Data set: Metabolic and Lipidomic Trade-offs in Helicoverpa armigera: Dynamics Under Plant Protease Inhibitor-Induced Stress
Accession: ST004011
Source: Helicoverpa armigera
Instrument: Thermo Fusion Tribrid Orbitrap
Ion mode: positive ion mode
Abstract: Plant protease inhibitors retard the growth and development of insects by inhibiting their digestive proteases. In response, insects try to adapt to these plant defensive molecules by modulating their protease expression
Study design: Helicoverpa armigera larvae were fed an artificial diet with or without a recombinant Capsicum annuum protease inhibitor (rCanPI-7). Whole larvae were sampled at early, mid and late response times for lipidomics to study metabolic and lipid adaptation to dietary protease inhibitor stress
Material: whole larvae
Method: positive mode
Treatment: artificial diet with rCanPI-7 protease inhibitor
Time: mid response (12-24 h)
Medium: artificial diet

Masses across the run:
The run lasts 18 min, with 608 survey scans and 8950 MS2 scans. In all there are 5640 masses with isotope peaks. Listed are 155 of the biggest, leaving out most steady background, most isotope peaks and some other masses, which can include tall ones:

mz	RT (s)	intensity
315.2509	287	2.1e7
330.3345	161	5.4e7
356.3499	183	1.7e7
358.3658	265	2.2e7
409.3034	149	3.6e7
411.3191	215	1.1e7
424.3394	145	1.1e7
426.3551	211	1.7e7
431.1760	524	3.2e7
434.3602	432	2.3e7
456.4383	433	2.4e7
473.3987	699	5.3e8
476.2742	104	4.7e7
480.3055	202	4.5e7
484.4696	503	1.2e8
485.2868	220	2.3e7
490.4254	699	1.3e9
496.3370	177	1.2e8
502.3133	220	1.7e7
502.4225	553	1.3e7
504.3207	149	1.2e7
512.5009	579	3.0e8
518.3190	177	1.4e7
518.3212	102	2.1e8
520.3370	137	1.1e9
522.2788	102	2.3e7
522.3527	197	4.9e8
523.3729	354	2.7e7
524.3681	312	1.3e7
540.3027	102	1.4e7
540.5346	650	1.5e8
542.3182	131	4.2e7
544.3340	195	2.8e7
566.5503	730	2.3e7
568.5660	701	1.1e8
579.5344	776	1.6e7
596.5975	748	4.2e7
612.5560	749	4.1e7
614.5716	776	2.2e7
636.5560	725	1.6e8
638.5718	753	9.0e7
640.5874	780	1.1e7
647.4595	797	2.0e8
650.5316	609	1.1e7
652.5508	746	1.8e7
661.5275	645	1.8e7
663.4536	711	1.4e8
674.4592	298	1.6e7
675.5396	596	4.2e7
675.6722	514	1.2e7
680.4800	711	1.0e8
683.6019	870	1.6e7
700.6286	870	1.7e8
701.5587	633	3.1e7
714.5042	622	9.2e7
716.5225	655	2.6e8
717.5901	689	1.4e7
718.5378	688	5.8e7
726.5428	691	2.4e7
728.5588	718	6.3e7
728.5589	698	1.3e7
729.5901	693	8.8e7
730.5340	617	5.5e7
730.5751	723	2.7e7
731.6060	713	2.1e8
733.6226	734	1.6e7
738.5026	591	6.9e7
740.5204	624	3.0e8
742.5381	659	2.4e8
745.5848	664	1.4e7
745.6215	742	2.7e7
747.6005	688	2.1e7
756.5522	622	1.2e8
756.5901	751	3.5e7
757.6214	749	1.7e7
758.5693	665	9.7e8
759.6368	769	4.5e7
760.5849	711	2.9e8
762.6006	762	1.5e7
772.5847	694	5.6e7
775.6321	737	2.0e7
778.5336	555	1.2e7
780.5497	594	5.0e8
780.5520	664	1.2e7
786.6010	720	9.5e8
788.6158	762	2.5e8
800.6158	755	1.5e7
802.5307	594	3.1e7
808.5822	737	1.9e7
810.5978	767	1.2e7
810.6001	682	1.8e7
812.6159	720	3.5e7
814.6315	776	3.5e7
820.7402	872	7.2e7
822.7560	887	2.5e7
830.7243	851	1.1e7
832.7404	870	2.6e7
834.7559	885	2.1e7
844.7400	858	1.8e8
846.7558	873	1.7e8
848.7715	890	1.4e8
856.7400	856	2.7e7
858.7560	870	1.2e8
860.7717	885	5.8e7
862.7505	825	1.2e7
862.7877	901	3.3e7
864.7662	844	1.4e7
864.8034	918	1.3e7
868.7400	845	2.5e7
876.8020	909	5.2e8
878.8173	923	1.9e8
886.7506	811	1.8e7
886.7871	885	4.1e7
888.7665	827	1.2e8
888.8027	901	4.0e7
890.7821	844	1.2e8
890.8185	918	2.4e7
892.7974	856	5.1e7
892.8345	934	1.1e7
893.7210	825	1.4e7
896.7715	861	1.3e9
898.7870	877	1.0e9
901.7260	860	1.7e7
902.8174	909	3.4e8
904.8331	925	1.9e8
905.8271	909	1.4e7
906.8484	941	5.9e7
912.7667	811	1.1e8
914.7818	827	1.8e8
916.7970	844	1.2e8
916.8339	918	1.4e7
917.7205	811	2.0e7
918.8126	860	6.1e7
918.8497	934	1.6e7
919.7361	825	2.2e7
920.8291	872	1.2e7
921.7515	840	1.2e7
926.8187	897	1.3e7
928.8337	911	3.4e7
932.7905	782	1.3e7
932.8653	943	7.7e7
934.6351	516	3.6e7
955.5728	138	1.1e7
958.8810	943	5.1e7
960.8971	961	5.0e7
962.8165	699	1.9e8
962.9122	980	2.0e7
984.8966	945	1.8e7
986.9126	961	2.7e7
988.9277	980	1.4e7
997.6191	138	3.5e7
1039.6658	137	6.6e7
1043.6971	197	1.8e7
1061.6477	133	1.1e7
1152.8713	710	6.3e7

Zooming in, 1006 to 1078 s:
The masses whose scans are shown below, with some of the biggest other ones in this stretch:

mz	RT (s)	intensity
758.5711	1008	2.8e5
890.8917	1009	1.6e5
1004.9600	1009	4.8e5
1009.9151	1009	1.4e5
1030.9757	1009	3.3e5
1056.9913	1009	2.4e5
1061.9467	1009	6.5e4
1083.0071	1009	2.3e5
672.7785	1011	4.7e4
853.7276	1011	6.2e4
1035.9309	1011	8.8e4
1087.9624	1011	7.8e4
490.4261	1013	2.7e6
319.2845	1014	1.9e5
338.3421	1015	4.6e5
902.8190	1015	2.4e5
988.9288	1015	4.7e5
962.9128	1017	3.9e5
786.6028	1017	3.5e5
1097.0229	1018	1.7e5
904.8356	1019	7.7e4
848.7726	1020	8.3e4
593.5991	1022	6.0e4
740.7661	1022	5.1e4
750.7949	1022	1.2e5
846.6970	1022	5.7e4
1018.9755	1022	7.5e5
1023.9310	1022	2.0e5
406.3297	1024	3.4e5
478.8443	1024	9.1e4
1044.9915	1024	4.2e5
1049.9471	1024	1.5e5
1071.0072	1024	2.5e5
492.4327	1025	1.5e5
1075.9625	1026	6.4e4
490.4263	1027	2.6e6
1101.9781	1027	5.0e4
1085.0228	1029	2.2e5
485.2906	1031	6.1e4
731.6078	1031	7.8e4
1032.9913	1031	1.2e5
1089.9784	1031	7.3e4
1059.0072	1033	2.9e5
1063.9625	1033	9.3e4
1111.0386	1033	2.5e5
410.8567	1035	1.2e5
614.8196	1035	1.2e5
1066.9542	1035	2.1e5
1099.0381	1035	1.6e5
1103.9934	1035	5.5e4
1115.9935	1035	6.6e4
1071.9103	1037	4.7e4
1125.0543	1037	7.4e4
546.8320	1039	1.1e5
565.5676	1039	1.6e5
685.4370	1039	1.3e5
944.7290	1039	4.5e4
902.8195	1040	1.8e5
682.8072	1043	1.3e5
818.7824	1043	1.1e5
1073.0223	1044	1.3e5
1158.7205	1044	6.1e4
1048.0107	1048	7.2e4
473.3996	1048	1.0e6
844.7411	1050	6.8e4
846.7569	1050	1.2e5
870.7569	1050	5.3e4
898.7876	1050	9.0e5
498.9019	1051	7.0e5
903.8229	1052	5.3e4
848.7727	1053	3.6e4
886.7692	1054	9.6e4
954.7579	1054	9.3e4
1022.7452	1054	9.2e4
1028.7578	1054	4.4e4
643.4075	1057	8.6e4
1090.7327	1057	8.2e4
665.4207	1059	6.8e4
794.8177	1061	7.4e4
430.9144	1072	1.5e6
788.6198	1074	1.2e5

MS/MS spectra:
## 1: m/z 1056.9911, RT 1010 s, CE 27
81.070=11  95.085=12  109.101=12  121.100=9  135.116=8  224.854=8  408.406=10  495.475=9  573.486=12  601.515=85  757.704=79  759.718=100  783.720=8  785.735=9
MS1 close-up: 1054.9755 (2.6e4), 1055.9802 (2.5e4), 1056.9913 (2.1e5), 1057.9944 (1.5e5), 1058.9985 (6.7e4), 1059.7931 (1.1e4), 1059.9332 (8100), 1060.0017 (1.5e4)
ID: Tentative composition C68H130NO6+.
Fragment ions: 81.070 C6H9+; 95.085 C7H11+; 109.101 C8H13+; 121.100 C9H13+; 135.116 C10H15+; 495.475 C32H63O3+; 601.515 C39H69O4+; 757.704 C50H93O4+; 759.718 C50H95O4+; 783.720 C52H95O4+; 785.735 C52H97O4+

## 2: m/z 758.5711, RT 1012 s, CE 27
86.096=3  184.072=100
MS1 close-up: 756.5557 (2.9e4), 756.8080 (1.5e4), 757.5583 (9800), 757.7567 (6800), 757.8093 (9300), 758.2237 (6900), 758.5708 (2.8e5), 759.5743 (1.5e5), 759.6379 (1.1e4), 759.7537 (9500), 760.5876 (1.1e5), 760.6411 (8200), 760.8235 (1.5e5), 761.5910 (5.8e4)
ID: Lipid PC 34:2 (C42H80NO8P, [M+H]+); chains and positions are not fixed.
Fragment ions: 184.072 C5H15NO4P+

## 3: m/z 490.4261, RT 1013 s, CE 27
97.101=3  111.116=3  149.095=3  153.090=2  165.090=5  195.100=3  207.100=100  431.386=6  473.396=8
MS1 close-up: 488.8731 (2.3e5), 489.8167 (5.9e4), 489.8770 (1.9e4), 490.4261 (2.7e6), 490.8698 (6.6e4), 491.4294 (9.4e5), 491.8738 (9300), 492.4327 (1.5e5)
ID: alpha-TOCHOPHERYL ACETATE, CC(=O)Oc1c(C)c(C)c2c(c1C)CCC(C)(CCCC(C)CCCC(C)CCCC(C)C)O2 or a close isomer (C31H52O3, [M+NH4]+). Likely class: Prenol lipids.
Fragment ions: 165.090 C10H13O2+; 207.100 C12H15O3+; 431.386 C29H51O2+ (loss of C2H5NO); 473.396 C31H53O3+ (loss of NH3)
Candidates for C31H52O3 [M+NH4]+, with the chance of each: alpha-TOCHOPHERYL ACETATE, CC(=O)Oc1c(C)c(C)c2c(c1C)CCC(C)(CCCC(C)CCCC(C)CCCC(C)C)O2, p=39%; CCCCCCCCCCCCCCCCC1(C)CCc2c(C)c(OC(C)=O)c(C)c(C)c2O1, p=5%; CC(=O)Oc1c(C)c(C)c2c(c1C)CCC(C)(CCCCC(C)CCCC(C)CCC(C)C)O2, p=4%; CCC(C)CCCC(C)CCCC(C)CCC1(C)CCc2c(C)c(OC(C)=O)c(C)c(C)c2O1, p=3%; CCC(CCCC(C)CCCC(C)C)CCC1(C)CCc2c(C)c(OC(C)=O)c(C)c(C)c2O1, p=3%; none of these, p=46%

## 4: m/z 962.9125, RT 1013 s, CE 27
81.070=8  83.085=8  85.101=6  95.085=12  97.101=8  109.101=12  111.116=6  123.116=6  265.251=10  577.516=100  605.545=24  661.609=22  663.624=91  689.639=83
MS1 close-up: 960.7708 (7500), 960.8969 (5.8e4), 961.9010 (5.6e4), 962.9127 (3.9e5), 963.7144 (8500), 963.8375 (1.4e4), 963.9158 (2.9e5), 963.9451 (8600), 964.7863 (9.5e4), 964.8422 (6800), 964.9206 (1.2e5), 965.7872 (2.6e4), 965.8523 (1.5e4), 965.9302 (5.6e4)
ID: Tentative composition C61H120NO6+.
Fragment ions: 81.070 C6H9+; 83.085 C6H11+; 85.101 C6H13+; 95.085 C7H11+; 97.101 C7H13+; 109.101 C8H13+; 111.116 C8H15+; 123.116 C9H15+; 265.251 C18H33O+; 577.516 C37H69O4+; 605.545 C39H73O4+; 661.609 C43H81O4+; 663.624 C43H83O4+; 689.639 C45H85O4+

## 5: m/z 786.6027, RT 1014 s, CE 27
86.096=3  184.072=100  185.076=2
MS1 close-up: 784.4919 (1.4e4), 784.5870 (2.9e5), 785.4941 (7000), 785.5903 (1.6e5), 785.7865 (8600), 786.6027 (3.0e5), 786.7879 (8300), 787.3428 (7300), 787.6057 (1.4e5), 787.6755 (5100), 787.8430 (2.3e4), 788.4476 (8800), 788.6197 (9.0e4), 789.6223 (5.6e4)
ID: Composition C44H85NO8P+; not identified further. Likely class: Glycerophospholipids.
Fragment ions: 184.072 C5H15NO4P+

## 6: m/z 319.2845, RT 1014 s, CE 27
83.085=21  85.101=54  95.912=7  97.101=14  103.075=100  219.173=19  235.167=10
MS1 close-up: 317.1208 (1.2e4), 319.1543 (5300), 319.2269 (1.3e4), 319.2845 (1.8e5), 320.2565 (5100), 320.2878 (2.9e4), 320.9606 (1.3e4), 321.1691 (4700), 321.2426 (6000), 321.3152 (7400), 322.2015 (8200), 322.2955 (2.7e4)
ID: Ion C18H39O4+, likely [M+H]+ of C18H38O4; structure open. Likely class: Organooxygen compounds.
Fragment ions: 83.085 C6H11+; 85.101 C6H13+; 97.101 C7H13+; 103.075 C5H11O2+
Candidates for C18H38O4 [M+H]+, with the chance of each: 1-[2-[2-(2-methoxyethoxy)ethoxy]ethoxy]undecane, CCCCCCCCCCCOCCOCCOCCOC, p=11%; none of these, p=89%

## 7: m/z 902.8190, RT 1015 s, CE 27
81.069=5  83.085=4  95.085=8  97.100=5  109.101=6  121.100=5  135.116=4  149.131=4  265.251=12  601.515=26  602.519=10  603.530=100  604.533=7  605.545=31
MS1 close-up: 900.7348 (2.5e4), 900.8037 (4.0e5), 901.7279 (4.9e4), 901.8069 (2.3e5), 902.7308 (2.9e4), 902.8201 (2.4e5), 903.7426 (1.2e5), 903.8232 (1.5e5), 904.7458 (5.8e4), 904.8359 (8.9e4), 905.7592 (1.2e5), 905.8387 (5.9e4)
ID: Ion C57H108NO6+, likely [M+NH4]+ of C57H104O6; structure open. Likely class: Glycerolipids.
Fragment ions: 81.069 C6H9+; 83.085 C6H11+; 95.085 C7H11+; 97.100 C7H13+; 109.101 C8H13+; 121.100 C9H13+; 265.251 C18H33O+; 601.515 C39H69O4+; 603.530 C39H71O4+; 605.545 C39H73O4+

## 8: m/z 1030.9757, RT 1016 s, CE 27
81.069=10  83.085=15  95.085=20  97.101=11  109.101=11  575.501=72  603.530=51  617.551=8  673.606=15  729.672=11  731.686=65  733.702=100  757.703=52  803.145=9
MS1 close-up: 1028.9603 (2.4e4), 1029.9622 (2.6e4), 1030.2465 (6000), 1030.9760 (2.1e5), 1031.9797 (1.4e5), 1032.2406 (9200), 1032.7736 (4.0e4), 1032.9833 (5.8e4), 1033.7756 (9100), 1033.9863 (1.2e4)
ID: Tentative composition C66H128NO6+.
Fragment ions: 81.069 C6H9+; 83.085 C6H11+; 95.085 C7H11+; 97.101 C7H13+; 109.101 C8H13+; 575.501 C37H67O4+; 603.530 C39H71O4+; 617.551 C40H73O4+; 673.606 C44H81O4+; 729.672 C48H89O4+; 731.686 C48H91O4+; 733.702 C48H93O4+; 757.703 C50H93O4+

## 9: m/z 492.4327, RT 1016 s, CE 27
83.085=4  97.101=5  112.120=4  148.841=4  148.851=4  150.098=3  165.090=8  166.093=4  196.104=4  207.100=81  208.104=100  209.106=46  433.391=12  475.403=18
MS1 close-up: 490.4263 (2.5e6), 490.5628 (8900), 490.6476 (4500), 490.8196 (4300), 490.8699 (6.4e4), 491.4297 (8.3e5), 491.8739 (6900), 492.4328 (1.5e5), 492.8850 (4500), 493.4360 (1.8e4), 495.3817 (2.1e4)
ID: Tentative composition C31H56NO3+. The selected precursor is its M+2 isotope peak.

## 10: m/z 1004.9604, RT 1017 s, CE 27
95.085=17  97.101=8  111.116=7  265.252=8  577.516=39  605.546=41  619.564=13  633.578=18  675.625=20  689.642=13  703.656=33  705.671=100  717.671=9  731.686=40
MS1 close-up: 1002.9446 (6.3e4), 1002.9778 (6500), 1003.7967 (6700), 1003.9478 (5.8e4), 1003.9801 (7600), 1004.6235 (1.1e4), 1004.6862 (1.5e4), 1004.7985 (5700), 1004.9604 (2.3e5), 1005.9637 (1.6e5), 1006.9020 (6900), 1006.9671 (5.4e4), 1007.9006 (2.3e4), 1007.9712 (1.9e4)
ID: Ion C64H126NO6+, likely [M+NH4]+ of C64H122O6; structure open. Likely class: Glycerolipids.
Fragment ions: 95.085 C7H11+; 97.101 C7H13+; 111.116 C8H15+; 265.252 C18H33O+; 577.516 C37H69O4+; 605.546 C39H73O4+; 619.564 C40H75O4+; 633.578 C41H77O4+; 675.625 C44H83O4+; 689.642 C45H85O4+; 703.656 C46H87O4+; 705.671 C46H89O4+; 717.671 C47H89O4+; 731.686 C48H91O4+

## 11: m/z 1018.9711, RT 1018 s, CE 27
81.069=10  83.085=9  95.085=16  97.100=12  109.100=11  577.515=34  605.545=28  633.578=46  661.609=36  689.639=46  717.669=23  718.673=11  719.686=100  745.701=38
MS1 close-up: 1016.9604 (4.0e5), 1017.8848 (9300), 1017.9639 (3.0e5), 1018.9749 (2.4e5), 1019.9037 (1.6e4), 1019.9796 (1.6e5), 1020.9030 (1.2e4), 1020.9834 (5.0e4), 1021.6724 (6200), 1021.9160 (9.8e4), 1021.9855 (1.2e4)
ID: Tentative composition C65H128NO6+.
Fragment ions: 81.069 C6H9+; 83.085 C6H11+; 95.085 C7H11+; 97.100 C7H13+; 109.100 C8H13+; 577.515 C37H69O4+; 605.545 C39H73O4+; 633.578 C41H77O4+; 661.609 C43H81O4+; 689.639 C45H85O4+; 717.669 C47H89O4+; 719.686 C47H91O4+; 745.701 C49H93O4+

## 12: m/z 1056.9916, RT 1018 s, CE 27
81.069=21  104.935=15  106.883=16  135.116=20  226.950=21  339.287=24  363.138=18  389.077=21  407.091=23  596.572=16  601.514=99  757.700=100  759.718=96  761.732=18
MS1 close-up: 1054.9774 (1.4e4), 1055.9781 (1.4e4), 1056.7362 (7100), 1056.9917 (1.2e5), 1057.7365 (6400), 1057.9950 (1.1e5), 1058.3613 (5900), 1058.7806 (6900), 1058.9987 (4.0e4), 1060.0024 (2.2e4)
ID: Ion C68H130NO6+, likely [M+NH4]+ of C68H126O6; structure open. Likely class: Glycerolipids.
Fragment ions: 81.069 C6H9+; 135.116 C10H15+; 339.287 C21H39O3+; 596.572 C41H74NO+; 601.514 C39H69O4+; 757.700 C50H93O4+; 759.718 C50H95O4+; 761.732 C50H97O4+

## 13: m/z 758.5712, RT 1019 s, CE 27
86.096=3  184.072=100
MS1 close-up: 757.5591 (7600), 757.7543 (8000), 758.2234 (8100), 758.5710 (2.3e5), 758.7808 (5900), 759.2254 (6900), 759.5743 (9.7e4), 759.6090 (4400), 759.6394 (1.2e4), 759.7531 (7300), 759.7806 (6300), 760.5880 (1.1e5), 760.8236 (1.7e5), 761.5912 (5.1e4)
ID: Lipid PC 34:2 (C42H80NO8P, [M+H]+); chains and positions are not fixed.
Fragment ions: 184.072 C5H15NO4P+

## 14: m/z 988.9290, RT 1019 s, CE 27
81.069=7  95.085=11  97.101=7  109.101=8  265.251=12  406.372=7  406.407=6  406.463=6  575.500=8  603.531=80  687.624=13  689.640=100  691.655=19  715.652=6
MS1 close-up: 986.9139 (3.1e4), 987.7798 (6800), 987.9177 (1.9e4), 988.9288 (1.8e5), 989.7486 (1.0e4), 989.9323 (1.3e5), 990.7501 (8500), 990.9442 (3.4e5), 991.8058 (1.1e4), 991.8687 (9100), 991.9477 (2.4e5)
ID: Tentative composition C63H122NO6+.
Fragment ions: 81.069 C6H9+; 95.085 C7H11+; 97.101 C7H13+; 109.101 C8H13+; 265.251 C18H33O+; 575.500 C37H67O4+; 603.531 C39H71O4+; 687.624 C45H83O4+; 689.640 C45H85O4+; 691.655 C45H87O4+; 715.652 C47H87O4+

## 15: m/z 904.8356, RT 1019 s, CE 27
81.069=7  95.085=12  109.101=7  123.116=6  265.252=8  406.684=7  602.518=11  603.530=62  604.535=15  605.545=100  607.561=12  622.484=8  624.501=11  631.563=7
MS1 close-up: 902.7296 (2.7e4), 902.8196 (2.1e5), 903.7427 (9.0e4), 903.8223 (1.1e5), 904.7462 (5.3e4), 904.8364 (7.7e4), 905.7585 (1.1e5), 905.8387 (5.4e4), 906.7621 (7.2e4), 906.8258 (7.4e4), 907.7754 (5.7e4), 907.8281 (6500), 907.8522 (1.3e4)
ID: Ion C57H110NO6+, likely [M+NH4]+ of C57H106O6; structure open. Likely class: Glycerolipids.
Fragment ions: 81.069 C6H9+; 95.085 C7H11+; 109.101 C8H13+; 123.116 C9H15+; 265.252 C18H33O+; 603.530 C39H71O4+; 605.545 C39H73O4+; 607.561 C39H75O4+; 631.563 C41H75O4+

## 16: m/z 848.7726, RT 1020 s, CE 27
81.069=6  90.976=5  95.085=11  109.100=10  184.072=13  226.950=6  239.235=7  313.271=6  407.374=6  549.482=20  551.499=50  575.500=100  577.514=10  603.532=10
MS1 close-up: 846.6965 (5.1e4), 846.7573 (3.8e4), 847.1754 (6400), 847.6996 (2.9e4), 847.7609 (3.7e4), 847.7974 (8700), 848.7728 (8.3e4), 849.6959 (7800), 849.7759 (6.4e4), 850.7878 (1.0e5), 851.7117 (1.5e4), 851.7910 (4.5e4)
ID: Ion C53H102NO6+, likely [M+NH4]+ of C53H98O6; structure open. Likely class: Glycerolipids.
Fragment ions: 81.069 C6H9+; 95.085 C7H11+; 109.100 C8H13+; 239.235 C16H31O+; 313.271 C19H37O3+; 549.482 C35H65O4+; 551.499 C35H67O4+; 575.500 C37H67O4+; 577.514 C37H69O4+; 603.532 C39H71O4+

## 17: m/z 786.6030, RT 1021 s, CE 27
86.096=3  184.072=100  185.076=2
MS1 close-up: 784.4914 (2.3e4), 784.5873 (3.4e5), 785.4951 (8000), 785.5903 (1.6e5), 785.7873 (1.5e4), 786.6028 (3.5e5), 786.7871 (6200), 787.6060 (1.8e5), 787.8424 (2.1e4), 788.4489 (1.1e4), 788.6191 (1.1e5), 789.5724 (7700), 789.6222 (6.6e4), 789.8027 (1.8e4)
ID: Composition C44H85NO8P+; not identified further. Likely class: Glycerophospholipids.
Fragment ions: 184.072 C5H15NO4P+

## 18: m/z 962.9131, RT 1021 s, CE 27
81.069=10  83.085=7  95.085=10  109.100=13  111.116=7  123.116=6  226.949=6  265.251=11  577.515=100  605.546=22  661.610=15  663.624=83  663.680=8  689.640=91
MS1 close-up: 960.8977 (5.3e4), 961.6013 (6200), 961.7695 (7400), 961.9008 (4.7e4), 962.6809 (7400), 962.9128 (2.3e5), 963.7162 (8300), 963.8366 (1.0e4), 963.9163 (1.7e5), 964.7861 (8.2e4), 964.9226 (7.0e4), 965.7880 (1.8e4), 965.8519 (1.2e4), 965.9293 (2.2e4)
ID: Tentative composition C61H120NO6+.
Fragment ions: 81.069 C6H9+; 83.085 C6H11+; 95.085 C7H11+; 109.100 C8H13+; 111.116 C8H15+; 123.116 C9H15+; 265.251 C18H33O+; 577.515 C37H69O4+; 605.546 C39H73O4+; 661.610 C43H81O4+; 663.624 C43H83O4+; 689.640 C45H85O4+

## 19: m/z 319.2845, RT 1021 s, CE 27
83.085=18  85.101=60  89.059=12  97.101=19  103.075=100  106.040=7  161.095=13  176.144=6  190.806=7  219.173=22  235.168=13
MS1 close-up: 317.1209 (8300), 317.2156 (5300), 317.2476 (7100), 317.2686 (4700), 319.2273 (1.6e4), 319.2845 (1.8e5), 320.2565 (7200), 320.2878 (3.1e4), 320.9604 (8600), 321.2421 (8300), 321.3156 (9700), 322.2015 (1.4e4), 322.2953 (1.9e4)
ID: Ion C18H39O4+, likely [M+H]+ of C18H38O4; structure open. Likely class: Organooxygen compounds.
Fragment ions: 83.085 C6H11+; 85.101 C6H13+; 97.101 C7H13+; 103.075 C5H11O2+
Candidates for C18H38O4 [M+H]+, with the chance of each: 1-[2-[2-(2-methoxyethoxy)ethoxy]ethoxy]undecane, CCCCCCCCCCCOCCOCCOCCOC, p=11%; none of these, p=89%

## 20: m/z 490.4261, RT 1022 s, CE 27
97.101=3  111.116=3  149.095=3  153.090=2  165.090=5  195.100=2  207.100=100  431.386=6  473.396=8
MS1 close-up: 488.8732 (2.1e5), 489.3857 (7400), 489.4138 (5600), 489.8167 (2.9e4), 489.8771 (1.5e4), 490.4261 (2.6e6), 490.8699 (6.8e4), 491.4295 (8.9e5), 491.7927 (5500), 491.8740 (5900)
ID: alpha-TOCHOPHERYL ACETATE, CC(=O)Oc1c(C)c(C)c2c(c1C)CCC(C)(CCCC(C)CCCC(C)CCCC(C)C)O2 or a close isomer (C31H52O3, [M+NH4]+). Likely class: Prenol lipids.
Fragment ions: 165.090 C10H13O2+; 207.100 C12H15O3+; 431.386 C29H51O2+ (loss of C2H5NO); 473.396 C31H53O3+ (loss of NH3)
Candidates for C31H52O3 [M+NH4]+, with the chance of each: alpha-TOCHOPHERYL ACETATE, CC(=O)Oc1c(C)c(C)c2c(c1C)CCC(C)(CCCC(C)CCCC(C)CCCC(C)C)O2, p=39%; CCCCCCCCCCCCCCCCC1(C)CCc2c(C)c(OC(C)=O)c(C)c(C)c2O1, p=5%; CC(=O)Oc1c(C)c(C)c2c(c1C)CCC(C)(CCCCC(C)CCCC(C)CCC(C)C)O2, p=4%; CCC(C)CCCC(C)CCCC(C)CCC1(C)CCc2c(C)c(OC(C)=O)c(C)c(C)c2O1, p=3%; CCC(CCCC(C)CCCC(C)C)CCC1(C)CCc2c(C)c(OC(C)=O)c(C)c(C)c2O1, p=3%; none of these, p=46%

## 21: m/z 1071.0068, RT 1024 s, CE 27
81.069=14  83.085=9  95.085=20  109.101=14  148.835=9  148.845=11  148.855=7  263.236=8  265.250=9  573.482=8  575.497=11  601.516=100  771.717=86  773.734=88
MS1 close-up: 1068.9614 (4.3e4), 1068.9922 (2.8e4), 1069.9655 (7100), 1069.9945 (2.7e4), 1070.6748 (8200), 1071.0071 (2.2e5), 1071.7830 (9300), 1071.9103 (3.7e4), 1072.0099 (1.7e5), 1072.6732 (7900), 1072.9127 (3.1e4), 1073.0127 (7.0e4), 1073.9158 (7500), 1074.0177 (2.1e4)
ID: Ion C69H132NO6+, likely [M+NH4]+ of C69H128O6; structure open. Likely class: Glycerolipids.
Fragment ions: 81.069 C6H9+; 83.085 C6H11+; 95.085 C7H11+; 109.101 C8H13+; 263.236 C18H31O+; 265.250 C18H33O+; 601.516 C39H69O4+; 771.717 C51H95O4+; 773.734 C51H97O4+

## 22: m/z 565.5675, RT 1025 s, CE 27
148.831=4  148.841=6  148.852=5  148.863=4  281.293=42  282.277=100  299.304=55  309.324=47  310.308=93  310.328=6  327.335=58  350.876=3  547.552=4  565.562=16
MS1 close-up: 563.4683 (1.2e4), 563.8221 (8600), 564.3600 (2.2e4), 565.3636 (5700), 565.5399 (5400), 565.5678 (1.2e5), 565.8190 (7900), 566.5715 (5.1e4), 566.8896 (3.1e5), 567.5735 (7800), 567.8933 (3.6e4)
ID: [M+H]+ of C36H72N2O2; a weak lead is N-[2-(hexadecanoylamino)ethyl]octadecanamide, CCCCCCCCCCCCCCCCCC(=O)NCCNC(=O)CCCCCCCCCCCCCCC or something close to it.
Fragment ions: 281.293 C18H37N2+; 282.277 C18H36NO+; 299.304 C18H39N2O+; 309.324 C20H41N2+; 310.308 C20H40NO+; 327.335 C20H43N2O+; 565.562 C36H73N2O2+ precursor

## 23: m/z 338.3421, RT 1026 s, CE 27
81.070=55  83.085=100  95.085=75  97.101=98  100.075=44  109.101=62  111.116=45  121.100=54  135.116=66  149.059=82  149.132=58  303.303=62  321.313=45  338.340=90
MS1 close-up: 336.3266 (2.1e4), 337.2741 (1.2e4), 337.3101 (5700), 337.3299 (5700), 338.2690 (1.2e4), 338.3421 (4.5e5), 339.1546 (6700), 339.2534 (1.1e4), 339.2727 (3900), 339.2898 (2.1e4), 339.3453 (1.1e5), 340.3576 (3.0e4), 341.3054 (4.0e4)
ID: Ion C22H44NO+, likely [M+H]+ of C22H43NO; structure open. Likely class: Fatty Acyls.
Fragment ions: 81.070 C6H9+; 83.085 C6H11+; 95.085 C7H11+; 97.101 C7H13+; 100.075 C5H10NO+; 109.101 C8H13+; 111.116 C8H15+; 121.100 C9H13+; 135.116 C10H15+; 149.132 C11H17+; 303.303 C22H39+ (loss of H2O + NH3); 321.313 C22H41O+ (loss of NH3); 338.340 C22H44NO+ precursor

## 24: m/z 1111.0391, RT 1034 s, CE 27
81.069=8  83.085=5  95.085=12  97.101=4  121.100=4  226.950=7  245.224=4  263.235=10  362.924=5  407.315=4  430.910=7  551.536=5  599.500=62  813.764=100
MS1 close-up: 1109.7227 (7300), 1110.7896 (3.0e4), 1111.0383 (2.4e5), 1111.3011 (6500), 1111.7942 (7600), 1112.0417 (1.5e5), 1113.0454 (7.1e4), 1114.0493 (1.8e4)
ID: Tentative composition C72H136NO6+.
Fragment ions: 81.069 C6H9+; 83.085 C6H11+; 95.085 C7H11+; 121.100 C9H13+; 245.224 C18H29+; 263.235 C18H31O+; 813.764 C54H101O4+

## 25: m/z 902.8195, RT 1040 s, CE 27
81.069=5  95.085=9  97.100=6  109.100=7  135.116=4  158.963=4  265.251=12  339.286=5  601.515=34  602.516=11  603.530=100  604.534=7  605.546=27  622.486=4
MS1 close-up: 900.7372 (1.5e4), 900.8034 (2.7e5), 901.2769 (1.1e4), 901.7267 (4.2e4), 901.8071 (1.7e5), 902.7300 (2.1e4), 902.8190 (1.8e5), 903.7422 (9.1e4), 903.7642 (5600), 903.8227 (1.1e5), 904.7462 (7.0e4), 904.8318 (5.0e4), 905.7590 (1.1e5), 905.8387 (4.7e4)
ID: Ion C57H108NO6+, likely [M+NH4]+ of C57H104O6; structure open. Likely class: Glycerolipids.
Fragment ions: 81.069 C6H9+; 95.085 C7H11+; 97.100 C7H13+; 109.100 C8H13+; 135.116 C10H15+; 265.251 C18H33O+; 339.286 C21H39O3+; 601.515 C39H69O4+; 603.530 C39H71O4+; 605.546 C39H73O4+

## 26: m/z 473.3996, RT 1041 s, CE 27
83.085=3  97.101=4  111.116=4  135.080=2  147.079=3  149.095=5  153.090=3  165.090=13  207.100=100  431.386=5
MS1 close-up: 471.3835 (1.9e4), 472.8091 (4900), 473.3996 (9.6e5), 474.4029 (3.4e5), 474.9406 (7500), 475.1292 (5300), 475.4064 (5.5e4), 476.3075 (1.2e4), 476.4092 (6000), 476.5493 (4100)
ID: Likely alpha-TOCHOPHERYL ACETATE, CC(=O)Oc1c(C)c(C)c2c(c1C)CCC(C)(CCCC(C)CCCC(C)CCCC(C)C)O2 or a close isomer (C31H52O3, [M+H]+). Likely class: Prenol lipids.
Fragment ions: 97.101 C7H13+; 111.116 C8H15+; 149.095 C10H13O+; 165.090 C10H13O2+; 207.100 C12H15O3+; 431.386 C29H51O2+ (loss of C2H2O)

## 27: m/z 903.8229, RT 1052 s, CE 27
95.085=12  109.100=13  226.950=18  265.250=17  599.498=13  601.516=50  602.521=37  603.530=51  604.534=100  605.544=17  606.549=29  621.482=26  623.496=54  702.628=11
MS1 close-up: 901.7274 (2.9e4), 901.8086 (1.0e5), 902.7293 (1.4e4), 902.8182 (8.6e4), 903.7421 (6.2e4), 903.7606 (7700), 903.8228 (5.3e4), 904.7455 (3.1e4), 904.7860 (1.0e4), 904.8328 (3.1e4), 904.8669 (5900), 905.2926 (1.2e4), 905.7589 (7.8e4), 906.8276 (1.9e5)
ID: Composition C57H108NO6+; not identified further. Likely class: Glycerolipids. The selected precursor is its M+1 isotope peak. The spectrum may be mixed.

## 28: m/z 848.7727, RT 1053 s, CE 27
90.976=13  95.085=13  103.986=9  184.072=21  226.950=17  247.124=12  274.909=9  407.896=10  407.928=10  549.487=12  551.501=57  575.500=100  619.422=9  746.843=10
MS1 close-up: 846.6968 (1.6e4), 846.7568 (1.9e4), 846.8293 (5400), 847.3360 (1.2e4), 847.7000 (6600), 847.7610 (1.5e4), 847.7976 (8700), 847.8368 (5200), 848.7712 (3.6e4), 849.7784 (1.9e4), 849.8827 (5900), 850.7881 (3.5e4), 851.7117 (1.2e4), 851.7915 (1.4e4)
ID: Ion C53H102NO6+, likely [M+NH4]+ of C53H98O6; structure open. Likely class: Glycerolipids. A better scan would help confirm this.
Fragment ions: 95.085 C7H11+; 549.487 C35H65O4+; 551.501 C35H67O4+; 575.500 C37H67O4+

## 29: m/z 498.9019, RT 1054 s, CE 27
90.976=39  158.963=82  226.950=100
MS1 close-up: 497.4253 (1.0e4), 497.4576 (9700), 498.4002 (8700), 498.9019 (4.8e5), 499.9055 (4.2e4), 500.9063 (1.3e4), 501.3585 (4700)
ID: Likely salt cluster ion.

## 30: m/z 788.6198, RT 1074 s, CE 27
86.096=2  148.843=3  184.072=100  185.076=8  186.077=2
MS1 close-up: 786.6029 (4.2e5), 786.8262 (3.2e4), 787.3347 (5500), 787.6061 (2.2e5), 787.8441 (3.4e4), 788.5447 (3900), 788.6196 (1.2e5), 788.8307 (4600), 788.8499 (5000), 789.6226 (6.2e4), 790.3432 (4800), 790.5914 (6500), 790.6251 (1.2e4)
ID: Ion C44H87NO8P+, likely [M+H]+ of C44H86NO8P; structure open. Likely class: Glycerophospholipids. A better scan would help confirm this.
Fragment ions: 184.072 C5H15NO4P+

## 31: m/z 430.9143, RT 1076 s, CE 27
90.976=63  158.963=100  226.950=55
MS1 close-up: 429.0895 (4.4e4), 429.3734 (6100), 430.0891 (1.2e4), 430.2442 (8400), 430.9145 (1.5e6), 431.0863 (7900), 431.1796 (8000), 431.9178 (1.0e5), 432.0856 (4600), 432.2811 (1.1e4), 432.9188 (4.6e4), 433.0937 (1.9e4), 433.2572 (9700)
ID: Likely salt cluster ion.

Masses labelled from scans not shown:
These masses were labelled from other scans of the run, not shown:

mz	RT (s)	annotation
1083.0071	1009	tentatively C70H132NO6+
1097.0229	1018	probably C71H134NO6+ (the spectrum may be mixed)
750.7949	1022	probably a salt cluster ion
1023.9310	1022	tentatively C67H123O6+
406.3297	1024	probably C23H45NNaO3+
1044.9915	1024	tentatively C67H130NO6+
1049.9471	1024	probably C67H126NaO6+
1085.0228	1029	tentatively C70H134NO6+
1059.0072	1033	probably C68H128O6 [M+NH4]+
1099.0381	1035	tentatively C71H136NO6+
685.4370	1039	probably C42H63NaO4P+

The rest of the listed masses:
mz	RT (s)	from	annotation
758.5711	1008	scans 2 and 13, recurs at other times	PC 34:2, C42H80NO8P [M+H]+ (perhaps background, or a peak's tail)
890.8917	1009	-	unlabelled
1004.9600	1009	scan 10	probably C64H122O6 [M+NH4]+
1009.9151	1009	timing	probably [M+Na]+ of the molecule that gives 1004.9600 (C64H122O6)
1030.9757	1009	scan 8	tentatively C66H128NO6+
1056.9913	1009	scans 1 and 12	probably C68H126O6 [M+NH4]+
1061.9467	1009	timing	probably [M+Na]+ of the molecule that gives 1056.9913 (C68H126O6)
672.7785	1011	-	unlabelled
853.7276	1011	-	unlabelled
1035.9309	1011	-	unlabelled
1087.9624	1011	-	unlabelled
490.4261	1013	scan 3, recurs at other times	alpha-TOCHOPHERYL ACETATE or an isomer, C31H52O3 [M+NH4]+ (perhaps background, or a peak's tail)
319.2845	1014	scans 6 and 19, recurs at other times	probably C18H38O4 [M+H]+ (perhaps background, or a peak's tail)
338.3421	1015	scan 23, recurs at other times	probably C22H43NO [M+H]+ (perhaps background, or a peak's tail)
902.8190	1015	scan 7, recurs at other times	probably C57H104O6 [M+NH4]+ (perhaps background, or a peak's tail)
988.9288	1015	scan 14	tentatively C63H122NO6+
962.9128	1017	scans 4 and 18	tentatively C61H120NO6+
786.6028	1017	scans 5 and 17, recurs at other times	C44H85NO8P+ (perhaps background, or a peak's tail)
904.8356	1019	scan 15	probably C57H106O6 [M+NH4]+
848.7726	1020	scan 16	probably C53H98O6 [M+NH4]+
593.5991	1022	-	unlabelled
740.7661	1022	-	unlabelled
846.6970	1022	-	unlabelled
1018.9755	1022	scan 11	tentatively C65H128NO6+
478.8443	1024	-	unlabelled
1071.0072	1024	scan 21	probably C69H128O6 [M+NH4]+
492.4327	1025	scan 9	perhaps an isotope peak of C31H56NO3+
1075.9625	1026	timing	probably [M+Na]+ of the molecule that gives 1071.0072 (C69H128O6)
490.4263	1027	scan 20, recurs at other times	alpha-TOCHOPHERYL ACETATE or an isomer, C31H52O3 [M+NH4]+ (perhaps background, or a peak's tail)
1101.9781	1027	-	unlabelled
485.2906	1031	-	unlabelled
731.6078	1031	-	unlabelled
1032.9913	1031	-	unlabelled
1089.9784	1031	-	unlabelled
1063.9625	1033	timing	probably [M+Na]+ of the molecule that gives 1059.0072 (C68H128O6)
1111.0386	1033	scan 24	tentatively C72H136NO6+
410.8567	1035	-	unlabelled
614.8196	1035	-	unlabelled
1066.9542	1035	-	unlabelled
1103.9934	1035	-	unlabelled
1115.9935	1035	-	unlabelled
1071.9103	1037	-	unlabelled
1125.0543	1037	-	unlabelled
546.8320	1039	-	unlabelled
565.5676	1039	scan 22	tentatively N-[2-(hexadecanoylamino)ethyl]octadecanamide or an isomer, C36H72N2O2 [M+H]+, usually a lab contaminant
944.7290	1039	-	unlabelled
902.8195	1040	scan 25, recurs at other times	probably C57H104O6 [M+NH4]+ (perhaps background, or a peak's tail)
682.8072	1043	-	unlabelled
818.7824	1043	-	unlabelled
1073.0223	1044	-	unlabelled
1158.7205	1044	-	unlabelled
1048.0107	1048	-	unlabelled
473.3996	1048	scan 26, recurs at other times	likely alpha-TOCHOPHERYL ACETATE or an isomer, C31H52O3 [M+H]+ (perhaps background, or a peak's tail)
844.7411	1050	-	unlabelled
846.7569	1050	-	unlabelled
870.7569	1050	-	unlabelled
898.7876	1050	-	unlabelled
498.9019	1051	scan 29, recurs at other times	probably a salt cluster ion (perhaps background, or a peak's tail)
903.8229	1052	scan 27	perhaps an isotope peak of C57H108NO6+
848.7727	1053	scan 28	probably C53H98O6 [M+NH4]+
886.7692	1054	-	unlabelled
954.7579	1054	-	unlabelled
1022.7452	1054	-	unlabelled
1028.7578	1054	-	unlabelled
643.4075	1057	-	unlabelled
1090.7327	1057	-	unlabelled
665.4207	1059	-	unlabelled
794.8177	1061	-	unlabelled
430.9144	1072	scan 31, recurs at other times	probably a salt cluster ion (perhaps background, or a peak's tail)
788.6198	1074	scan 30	probably C44H86NO8P [M+H]+

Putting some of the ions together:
- At 1009 s, 2 masses probably come from one molecule, C64H122O6: 1004.9600 [M+NH4]+ and 1009.9151 [M+Na]+.
- At 1009 s, 2 masses probably come from one molecule, C68H126O6: 1056.9913 [M+NH4]+ and 1061.9467 [M+Na]+.
- At 1024 s, 2 masses probably come from one molecule, C69H128O6: 1071.0072 [M+NH4]+ and 1075.9625 [M+Na]+.
- At 1033 s, 2 masses probably come from one molecule, C68H128O6: 1059.0072 [M+NH4]+ and 1063.9625 [M+Na]+.